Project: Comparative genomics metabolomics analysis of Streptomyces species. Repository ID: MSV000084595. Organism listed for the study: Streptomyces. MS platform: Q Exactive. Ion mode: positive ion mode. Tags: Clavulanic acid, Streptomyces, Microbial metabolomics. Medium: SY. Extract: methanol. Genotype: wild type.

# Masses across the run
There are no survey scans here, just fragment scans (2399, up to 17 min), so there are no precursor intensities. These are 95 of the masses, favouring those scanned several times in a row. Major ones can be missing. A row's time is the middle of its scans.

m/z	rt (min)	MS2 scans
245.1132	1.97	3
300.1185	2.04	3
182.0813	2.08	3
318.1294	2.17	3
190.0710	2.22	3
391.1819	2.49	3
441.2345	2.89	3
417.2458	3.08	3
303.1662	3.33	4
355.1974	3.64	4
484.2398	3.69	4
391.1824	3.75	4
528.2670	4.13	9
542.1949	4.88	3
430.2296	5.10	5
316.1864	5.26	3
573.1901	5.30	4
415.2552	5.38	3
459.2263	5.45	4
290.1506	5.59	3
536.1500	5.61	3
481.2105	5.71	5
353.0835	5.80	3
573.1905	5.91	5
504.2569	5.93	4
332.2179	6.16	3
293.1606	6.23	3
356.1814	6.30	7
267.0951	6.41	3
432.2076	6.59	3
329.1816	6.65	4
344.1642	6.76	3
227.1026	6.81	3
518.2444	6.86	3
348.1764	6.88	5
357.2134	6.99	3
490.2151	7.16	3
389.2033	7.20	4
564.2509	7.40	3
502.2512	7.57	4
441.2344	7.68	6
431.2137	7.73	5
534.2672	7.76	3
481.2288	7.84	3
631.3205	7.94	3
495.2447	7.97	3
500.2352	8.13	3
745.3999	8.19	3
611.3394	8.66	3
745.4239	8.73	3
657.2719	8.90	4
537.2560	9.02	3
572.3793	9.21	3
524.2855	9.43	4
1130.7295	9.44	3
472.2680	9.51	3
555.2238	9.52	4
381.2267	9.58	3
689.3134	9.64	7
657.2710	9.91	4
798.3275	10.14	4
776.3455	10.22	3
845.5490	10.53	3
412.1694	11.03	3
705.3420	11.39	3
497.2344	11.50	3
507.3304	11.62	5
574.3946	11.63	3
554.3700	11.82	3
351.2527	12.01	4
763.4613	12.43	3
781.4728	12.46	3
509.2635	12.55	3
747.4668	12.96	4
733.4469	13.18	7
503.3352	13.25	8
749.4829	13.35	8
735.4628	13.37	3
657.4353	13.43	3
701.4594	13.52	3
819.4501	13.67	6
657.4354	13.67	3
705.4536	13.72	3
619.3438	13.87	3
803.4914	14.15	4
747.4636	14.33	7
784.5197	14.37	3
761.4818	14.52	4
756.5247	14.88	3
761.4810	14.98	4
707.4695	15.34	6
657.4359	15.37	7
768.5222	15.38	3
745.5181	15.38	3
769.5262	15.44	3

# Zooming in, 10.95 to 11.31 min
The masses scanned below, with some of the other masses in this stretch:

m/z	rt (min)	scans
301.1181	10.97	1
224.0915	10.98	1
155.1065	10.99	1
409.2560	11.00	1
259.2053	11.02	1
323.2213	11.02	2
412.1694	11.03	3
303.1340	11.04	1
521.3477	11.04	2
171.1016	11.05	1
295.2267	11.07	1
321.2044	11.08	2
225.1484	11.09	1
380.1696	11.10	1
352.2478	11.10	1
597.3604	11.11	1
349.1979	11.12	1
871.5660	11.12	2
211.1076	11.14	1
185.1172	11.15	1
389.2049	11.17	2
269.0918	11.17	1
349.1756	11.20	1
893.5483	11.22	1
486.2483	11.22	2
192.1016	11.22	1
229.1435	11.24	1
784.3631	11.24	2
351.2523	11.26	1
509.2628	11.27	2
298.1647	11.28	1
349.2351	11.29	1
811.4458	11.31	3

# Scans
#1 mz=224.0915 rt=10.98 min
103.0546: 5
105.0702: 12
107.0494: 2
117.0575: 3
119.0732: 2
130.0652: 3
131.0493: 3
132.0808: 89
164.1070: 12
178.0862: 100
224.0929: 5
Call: C11H14NO4+; most likely C11H13NO4 as [M+H]+. No structure assigned. Likely class: Carboxylic acids and derivatives.
Fragment ions:
  224.0929 precursor
  178.0862 C10H12NO2+ (loss of CH2O2)
  132.0808 C9H10N+ (loss of C2H4O4)
  105.0702 C8H9+
  103.0546 C8H7+
Possible structures for C11H13NO4 [M+H]+ (probability):
  2-(carboxymethylamino)-3-phenylpropanoic acid, O=C(O)CNC(Cc1ccccc1)C(=O)O: 38%
  something else: 62%

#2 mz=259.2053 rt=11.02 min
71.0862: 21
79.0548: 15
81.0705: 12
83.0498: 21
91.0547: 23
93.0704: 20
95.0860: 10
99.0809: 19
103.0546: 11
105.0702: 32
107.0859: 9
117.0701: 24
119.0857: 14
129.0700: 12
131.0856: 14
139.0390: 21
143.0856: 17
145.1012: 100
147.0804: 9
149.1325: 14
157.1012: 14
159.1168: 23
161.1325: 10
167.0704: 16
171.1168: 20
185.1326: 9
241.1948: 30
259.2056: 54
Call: Ion formula C18H27O+; adduct and structure open. Likely class: Fatty Acyls.
Fragment ions:
  259.2056 precursor
  241.1948 C18H25+ (loss of H2O)
  185.1326 C14H17+ (loss of C4H10O)
  171.1168 C13H15+ (loss of C5H12O)
  161.1325 C12H17+ (loss of C6H10O)
  159.1168 C12H15+
  157.1012 C12H13+
  149.1325 C11H17+
  147.0804 C10H11O+
  145.1012 C11H13+
  143.0856 C11H11+
  131.0856 C10H11+
  129.0700 C10H9+
  119.0857 C9H11+
  117.0701 C9H9+
  107.0859 C8H11+
  105.0702 C8H9+
  103.0546 C8H7+
  99.0809 C6H11O+
  95.0860 C7H11+
  93.0704 C7H9+
  91.0547 C7H7+
  83.0498 C5H7O+
  81.0705 C6H9+
  79.0548 C6H7+
  71.0862 C5H11+

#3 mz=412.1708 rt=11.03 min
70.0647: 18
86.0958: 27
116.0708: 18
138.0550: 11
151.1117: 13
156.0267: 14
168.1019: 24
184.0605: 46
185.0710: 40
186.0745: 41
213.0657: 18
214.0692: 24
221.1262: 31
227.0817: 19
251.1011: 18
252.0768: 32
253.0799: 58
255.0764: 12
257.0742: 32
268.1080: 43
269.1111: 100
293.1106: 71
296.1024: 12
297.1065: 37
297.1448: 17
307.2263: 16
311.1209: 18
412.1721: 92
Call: Fragments with one fitting formula: 151.1117 C10H15O+, 138.0550 C7H8NO2+, 116.0708 C5H10NO2+.

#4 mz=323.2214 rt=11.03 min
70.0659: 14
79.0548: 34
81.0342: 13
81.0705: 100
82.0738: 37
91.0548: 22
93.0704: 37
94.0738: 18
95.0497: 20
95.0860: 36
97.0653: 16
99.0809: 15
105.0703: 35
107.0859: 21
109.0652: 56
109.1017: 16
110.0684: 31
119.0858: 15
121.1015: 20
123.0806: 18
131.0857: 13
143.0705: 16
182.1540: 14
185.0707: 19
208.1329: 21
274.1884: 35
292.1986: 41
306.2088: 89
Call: Fragments with one fitting formula: 143.0705 C7H11O3+, 131.0857 C10H11+, 123.0806 C8H11O+, 121.1015 C9H13+, 119.0858 C9H11+, 109.1017 C8H13+, 109.0652 C7H9O+, 107.0859 C8H11+, 105.0703 C8H9+, 99.0809 C6H11O+, 97.0653 C6H9O+, 95.0860 C7H11+, 95.0497 C6H7O+, 93.0704 C7H9+, 91.0548 C7H7+, 81.0705 C6H9+, 79.0548 C6H7+.

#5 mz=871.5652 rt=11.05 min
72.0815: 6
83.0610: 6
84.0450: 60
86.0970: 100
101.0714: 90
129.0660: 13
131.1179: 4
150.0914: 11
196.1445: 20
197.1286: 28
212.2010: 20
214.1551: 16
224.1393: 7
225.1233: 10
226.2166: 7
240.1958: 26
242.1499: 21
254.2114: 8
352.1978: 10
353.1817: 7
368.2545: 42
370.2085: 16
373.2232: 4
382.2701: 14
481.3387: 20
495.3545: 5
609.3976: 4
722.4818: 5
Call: Fragments with one fitting formula: 150.0914 C9H12NO+, 129.0660 C5H9N2O2+, 101.0714 C4H9N2O+, 86.0970 C5H12N+, 84.0450 C4H6NO+, 83.0610 C4H7N2+.

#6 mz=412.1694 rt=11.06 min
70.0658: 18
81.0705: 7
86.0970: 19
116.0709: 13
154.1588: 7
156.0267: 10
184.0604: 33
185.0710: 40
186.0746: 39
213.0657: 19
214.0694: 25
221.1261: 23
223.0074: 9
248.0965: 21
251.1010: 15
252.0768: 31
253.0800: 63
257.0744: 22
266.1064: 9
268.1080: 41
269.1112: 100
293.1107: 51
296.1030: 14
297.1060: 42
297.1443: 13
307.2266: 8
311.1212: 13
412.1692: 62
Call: Fragments with one fitting formula: 116.0709 C5H10NO2+, 86.0970 C5H12N+, 81.0705 C6H9+.

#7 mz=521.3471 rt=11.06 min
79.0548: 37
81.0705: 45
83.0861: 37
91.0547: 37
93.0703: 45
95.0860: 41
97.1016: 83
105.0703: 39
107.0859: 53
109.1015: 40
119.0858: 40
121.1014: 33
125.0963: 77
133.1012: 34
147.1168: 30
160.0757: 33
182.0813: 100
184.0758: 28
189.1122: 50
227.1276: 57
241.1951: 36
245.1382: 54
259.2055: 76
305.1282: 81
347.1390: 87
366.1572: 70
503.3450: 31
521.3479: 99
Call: Fragments with one fitting formula: 160.0757 C10H10NO+, 147.1168 C11H15+, 133.1012 C10H13+, 125.0963 C8H13O+, 121.1014 C9H13+, 119.0858 C9H11+, 109.1015 C8H13+, 107.0859 C8H11+, 105.0703 C8H9+, 97.1016 C7H13+, 95.0860 C7H11+, 93.0703 C7H9+, 91.0547 C7H7+, 83.0861 C6H11+, 81.0705 C6H9+, 79.0548 C6H7+.

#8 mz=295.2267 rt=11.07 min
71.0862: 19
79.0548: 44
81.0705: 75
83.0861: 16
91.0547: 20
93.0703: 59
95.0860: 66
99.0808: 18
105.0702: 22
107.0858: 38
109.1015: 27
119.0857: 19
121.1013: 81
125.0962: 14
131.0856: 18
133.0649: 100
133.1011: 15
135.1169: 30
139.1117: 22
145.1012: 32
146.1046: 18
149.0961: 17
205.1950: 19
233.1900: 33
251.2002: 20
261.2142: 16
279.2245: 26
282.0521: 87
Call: Ion formula C18H31O3+; adduct and structure open.
Fragment ions:
  251.2002 C16H27O2+ (loss of C2H4O)
  233.1900 C16H25O+ (loss of C2H6O2)
  205.1950 C15H25+ (loss of C3H6O3)
  149.0961 C10H13O+
  145.1012 C11H13+
  139.1117 C9H15O+
  135.1169 C10H15+
  133.1011 C10H13+
  133.0649 C9H9O+
  131.0856 C10H11+
  125.0962 C8H13O+
  121.1013 C9H13+
  119.0857 C9H11+
  109.1015 C8H13+
  107.0858 C8H11+
  105.0702 C8H9+
  99.0808 C6H11O+
  95.0860 C7H11+
  93.0703 C7H9+
  91.0547 C7H7+
  83.0861 C6H11+
  81.0705 C6H9+
  79.0548 C6H7+
  71.0862 C5H11+

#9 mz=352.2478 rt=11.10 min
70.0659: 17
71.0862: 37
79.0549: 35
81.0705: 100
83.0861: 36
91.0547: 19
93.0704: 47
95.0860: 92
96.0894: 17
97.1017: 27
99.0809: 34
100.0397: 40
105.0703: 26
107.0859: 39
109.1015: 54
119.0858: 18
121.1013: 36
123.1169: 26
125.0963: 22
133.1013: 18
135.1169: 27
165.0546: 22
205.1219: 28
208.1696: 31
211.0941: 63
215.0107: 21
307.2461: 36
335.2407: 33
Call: Ion formula C20H34NO4+; adduct and structure open.
Fragment ions:
  208.1696 C13H22NO+
  205.1219 C13H17O2+
  165.0546 C9H9O3+
  135.1169 C10H15+
  133.1013 C10H13+
  125.0963 C8H13O+
  123.1169 C9H15+
  121.1013 C9H13+
  119.0858 C9H11+
  109.1015 C8H13+
  107.0859 C8H11+
  105.0703 C8H9+
  100.0397 C4H6NO2+
  99.0809 C6H11O+
  97.1017 C7H13+
  95.0860 C7H11+
  93.0704 C7H9+
  91.0547 C7H7+
  83.0861 C6H11+
  81.0705 C6H9+
  79.0549 C6H7+
  71.0862 C5H11+
  70.0659 C4H8N+

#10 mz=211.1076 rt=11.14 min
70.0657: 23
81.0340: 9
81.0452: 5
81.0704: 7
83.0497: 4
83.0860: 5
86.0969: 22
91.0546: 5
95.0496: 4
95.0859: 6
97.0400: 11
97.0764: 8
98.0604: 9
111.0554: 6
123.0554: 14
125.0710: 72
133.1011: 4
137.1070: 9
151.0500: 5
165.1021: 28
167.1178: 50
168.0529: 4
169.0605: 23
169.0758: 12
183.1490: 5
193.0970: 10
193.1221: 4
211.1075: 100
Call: C10H15N2O3+; most likely C10H14N2O3 as [M+H]+. No structure assigned.
Fragment ions:
  211.1075 precursor
  193.0970 C10H13N2O2+ (loss of H2O)
  169.0605 C7H9N2O3+ (loss of C3H6)
  167.1178 C9H15N2O+ (loss of CO2)
  165.1021 C9H13N2O+ (loss of CH2O2)
  151.0500 C7H7N2O2+ (loss of C3H8O)
  137.1070 C8H13N2+ (loss of C2H2O3)
  125.0710 C6H9N2O+ (loss of C4H6O2)
  123.0554 C6H7N2O+ (loss of C4H8O2)
  111.0554 C5H7N2O+
  98.0604 C5H8NO+
  97.0764 C5H9N2+
  97.0400 C4H5N2O+
  95.0859 C7H11+
  95.0496 C6H7O+
  91.0546 C7H7+
  86.0969 C5H12N+
  83.0860 C6H11+
  83.0497 C5H7O+
  81.0704 C6H9+
  81.0452 C4H5N2+
  81.0340 C5H5O+
  70.0657 C4H8N+
Possible structures for C10H14N2O3 [M+H]+ (probability):
  CC(C)Cc1ncc(CC(=O)O)[nH]c1=O (in silico): 4%
  Aprobarbital, C=CCC1(C(C)C)C(=O)NC(=O)NC1=O: 3%
  3-methyl-2-(1H-pyrrole-2-carbonylamino)butanoic acid, CC(C)C(NC(=O)c1ccc[nH]1)C(=O)O: 3%
  something else: 90%

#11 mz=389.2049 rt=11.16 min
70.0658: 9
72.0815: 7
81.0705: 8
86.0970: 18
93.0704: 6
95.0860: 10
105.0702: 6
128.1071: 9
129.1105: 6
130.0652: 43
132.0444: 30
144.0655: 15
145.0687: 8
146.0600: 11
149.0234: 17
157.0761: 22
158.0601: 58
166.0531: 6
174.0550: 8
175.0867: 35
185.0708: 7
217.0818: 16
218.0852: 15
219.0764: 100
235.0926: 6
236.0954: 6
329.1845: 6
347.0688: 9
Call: Fragments with one fitting formula: 158.0601 C10H8NO+, 157.0761 C10H9N2+, 146.0600 C9H8NO+, 144.0655 C6H10NO3+, 130.0652 C9H8N+, 128.1071 C7H14NO+, 105.0702 C8H9+, 95.0860 C7H11+, 93.0704 C7H9+, 86.0970 C5H12N+, 81.0705 C6H9+.

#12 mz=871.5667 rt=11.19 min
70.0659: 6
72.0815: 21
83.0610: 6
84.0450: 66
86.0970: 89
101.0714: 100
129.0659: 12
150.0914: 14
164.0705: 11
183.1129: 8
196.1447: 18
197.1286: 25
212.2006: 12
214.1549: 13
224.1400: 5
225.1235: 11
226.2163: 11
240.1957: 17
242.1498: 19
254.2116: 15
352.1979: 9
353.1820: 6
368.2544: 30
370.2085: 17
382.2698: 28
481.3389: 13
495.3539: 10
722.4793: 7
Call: Fragments with one fitting formula: 150.0914 C9H12NO+, 129.0659 C5H9N2O2+, 101.0714 C4H9N2O+, 86.0970 C5H12N+, 84.0450 C4H6NO+, 83.0610 C4H7N2+.

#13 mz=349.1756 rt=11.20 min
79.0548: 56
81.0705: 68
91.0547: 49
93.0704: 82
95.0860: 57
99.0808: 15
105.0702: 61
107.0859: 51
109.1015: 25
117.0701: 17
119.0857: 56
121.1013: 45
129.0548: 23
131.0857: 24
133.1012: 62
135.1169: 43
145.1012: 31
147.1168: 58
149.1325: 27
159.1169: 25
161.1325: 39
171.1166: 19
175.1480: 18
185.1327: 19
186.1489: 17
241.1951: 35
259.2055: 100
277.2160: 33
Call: Fragments with one fitting formula: 161.1325 C12H17+, 159.1169 C12H15+, 149.1325 C11H17+, 147.1168 C11H15+, 145.1012 C11H13+, 135.1169 C10H15+, 133.1012 C10H13+, 131.0857 C10H11+, 129.0548 C6H9O3+, 121.1013 C9H13+, 119.0857 C9H11+, 117.0701 C9H9+, 109.1015 C8H13+, 107.0859 C8H11+, 105.0702 C8H9+, 99.0808 C6H11O+, 95.0860 C7H11+, 93.0704 C7H9+, 91.0547 C7H7+, 81.0705 C6H9+, 79.0548 C6H7+.

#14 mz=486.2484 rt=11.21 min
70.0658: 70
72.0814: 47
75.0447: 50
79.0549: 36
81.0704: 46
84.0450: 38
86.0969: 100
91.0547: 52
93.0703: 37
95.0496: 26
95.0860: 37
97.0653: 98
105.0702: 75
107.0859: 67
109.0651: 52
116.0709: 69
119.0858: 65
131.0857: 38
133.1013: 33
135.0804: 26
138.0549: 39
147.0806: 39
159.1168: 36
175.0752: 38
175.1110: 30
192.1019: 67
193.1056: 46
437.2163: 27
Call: Best ion formula, uncertain: C27H36NO7+.
Fragment ions:
  192.1019 C11H14NO2+
  175.0752 C11H11O2+
  159.1168 C12H15+
  147.0806 C10H11O+
  138.0549 C7H8NO2+
  135.0804 C9H11O+
  133.1013 C10H13+
  131.0857 C10H11+
  119.0858 C9H11+
  116.0709 C5H10NO2+
  109.0651 C7H9O+
  107.0859 C8H11+
  105.0702 C8H9+
  97.0653 C6H9O+
  95.0860 C7H11+
  95.0496 C6H7O+
  93.0703 C7H9+
  91.0547 C7H7+
  86.0969 C5H12N+
  84.0450 C4H6NO+
  81.0704 C6H9+
  79.0549 C6H7+
  75.0447 C3H7O2+
  72.0814 C4H10N+
  70.0658 C4H8N+

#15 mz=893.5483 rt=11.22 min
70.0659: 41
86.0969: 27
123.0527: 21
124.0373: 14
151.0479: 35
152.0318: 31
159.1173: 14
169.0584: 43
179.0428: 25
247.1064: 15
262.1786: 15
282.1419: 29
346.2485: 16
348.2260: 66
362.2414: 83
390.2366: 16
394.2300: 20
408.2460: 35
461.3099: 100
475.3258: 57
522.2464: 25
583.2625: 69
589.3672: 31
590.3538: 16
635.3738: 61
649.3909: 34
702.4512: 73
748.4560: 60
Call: Fragments with one fitting formula: 159.1173 C12H15+, 86.0969 C5H12N+.

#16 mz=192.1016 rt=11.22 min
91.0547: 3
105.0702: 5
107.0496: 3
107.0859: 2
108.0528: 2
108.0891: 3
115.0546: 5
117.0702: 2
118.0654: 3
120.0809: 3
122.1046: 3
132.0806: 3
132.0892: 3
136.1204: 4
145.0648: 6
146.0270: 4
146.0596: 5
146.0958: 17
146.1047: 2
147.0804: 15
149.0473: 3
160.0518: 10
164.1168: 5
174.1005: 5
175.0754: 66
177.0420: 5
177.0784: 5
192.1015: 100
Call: Ion formula C11H14NO2+; adduct and structure open.
Fragment ions:
  192.1015 precursor
  175.0754 C11H11O2+ (loss of NH3)
  160.0518 C10H8O2+•
  147.0804 C10H11O+ (loss of CH3NO)
  146.0958 C10H12N+ (loss of CH2O2)
  146.0596 C9H8NO+ (loss of C2H6O)
  145.0648 C10H9O+ (loss of CH5NO)
  132.0806 C9H10N+ (loss of C2H4O2)
  120.0809 C8H10N+ (loss of C3H4O2)
  115.0546 C9H7+ (loss of C2H7NO2)
  107.0496 C7H7O+ (loss of C4H7NO)
  105.0702 C8H9+ (loss of C3H5NO2)
  91.0547 C7H7+

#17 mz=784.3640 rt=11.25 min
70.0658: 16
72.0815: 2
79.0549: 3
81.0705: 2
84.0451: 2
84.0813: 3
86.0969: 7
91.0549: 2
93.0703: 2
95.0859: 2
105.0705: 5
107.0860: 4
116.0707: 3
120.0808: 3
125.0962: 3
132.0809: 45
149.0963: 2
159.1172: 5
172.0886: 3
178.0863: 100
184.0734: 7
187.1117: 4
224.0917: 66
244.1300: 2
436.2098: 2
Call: Fragments with one fitting formula: 132.0809 C9H10N+, 105.0705 C8H9+, 86.0969 C5H12N+.

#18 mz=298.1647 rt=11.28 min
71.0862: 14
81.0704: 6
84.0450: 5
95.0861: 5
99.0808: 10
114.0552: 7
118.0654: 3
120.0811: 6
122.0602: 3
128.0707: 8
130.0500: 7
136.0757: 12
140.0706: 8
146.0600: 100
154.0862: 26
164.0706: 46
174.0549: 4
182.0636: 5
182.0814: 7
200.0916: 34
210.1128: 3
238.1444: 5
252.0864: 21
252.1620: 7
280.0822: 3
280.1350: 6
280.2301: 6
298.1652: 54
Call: Ion formula C15H24NO5+; adduct and structure open.
Fragment ions:
  298.1652 precursor
  238.1444 C13H20NO3+ (loss of C2H4O2)
  200.0916 C9H14NO4+ (loss of C6H10O)
  182.0814 C9H12NO3+
  164.0706 C9H10NO2+
  154.0862 C8H12NO2+
  146.0600 C9H8NO+
  140.0706 C7H10NO2+
  136.0757 C8H10NO+
  130.0500 C5H8NO3+
  128.0707 C6H10NO2+
  120.0811 C8H10N+
  114.0552 C5H8NO2+
  99.0808 C6H11O+
  95.0861 C7H11+
  84.0450 C4H6NO+
  81.0704 C6H9+
  71.0862 C5H11+

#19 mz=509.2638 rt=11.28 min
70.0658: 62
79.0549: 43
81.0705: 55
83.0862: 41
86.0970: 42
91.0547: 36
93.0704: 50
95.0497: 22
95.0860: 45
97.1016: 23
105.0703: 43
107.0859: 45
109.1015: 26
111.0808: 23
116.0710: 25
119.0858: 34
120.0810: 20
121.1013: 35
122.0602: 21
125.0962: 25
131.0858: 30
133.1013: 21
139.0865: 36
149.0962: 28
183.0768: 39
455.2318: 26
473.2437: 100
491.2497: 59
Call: C29H37N2O6+; most likely C29H36N2O6 as [M+H]+. No structure assigned. This scan alone may not settle the call.
Fragment ions:
  473.2437 C29H33N2O4+ (loss of 2 H2O)
  455.2318 C26H33NO6+•
  183.0768 C8H11N2O3+
  149.0962 C10H13O+
  139.0865 C7H11N2O+
  133.1013 C10H13+
  131.0858 C10H11+
  125.0962 C8H13O+
  122.0602 C7H8NO+
  121.1013 C9H13+
  120.0810 C8H10N+
  119.0858 C9H11+
  116.0710 C5H10NO2+
  111.0808 C7H11O+
  109.1015 C8H13+
  107.0859 C8H11+
  105.0703 C8H9+
  97.1016 C7H13+
  95.0860 C7H11+
  95.0497 C6H7O+
  93.0704 C7H9+
  91.0547 C7H7+
  86.0970 C5H12N+
  83.0862 C6H11+
  81.0705 C6H9+
  79.0549 C6H7+
  70.0658 C4H8N+

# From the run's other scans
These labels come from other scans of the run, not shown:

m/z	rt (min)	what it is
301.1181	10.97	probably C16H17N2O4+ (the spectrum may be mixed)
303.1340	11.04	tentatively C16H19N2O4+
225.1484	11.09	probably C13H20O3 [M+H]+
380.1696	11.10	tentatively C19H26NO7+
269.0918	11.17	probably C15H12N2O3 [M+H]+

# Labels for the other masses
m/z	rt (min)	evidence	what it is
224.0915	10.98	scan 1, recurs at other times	probably C11H13NO4 [M+H]+ (perhaps background, or a peak's tail)
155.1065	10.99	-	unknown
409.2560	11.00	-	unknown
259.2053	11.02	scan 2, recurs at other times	C18H27O+ (perhaps background, or a peak's tail)
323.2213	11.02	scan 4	unknown
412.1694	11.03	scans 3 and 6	unknown
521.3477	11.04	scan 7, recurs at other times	unknown (perhaps background, or a peak's tail)
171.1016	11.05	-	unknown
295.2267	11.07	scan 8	C18H31O3+
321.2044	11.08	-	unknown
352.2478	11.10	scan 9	C20H34NO4+
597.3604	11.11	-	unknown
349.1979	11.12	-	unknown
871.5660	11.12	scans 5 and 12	unknown
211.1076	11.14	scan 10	probably C10H14N2O3 [M+H]+
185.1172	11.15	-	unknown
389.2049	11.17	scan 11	unknown
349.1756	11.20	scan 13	unknown
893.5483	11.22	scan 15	unknown
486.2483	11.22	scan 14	tentatively C27H36NO7+
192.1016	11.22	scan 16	C11H14NO2+
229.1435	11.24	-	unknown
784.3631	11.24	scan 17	unknown
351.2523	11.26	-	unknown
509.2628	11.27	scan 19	probably C29H36N2O6 [M+H]+
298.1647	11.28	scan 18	C15H24NO5+
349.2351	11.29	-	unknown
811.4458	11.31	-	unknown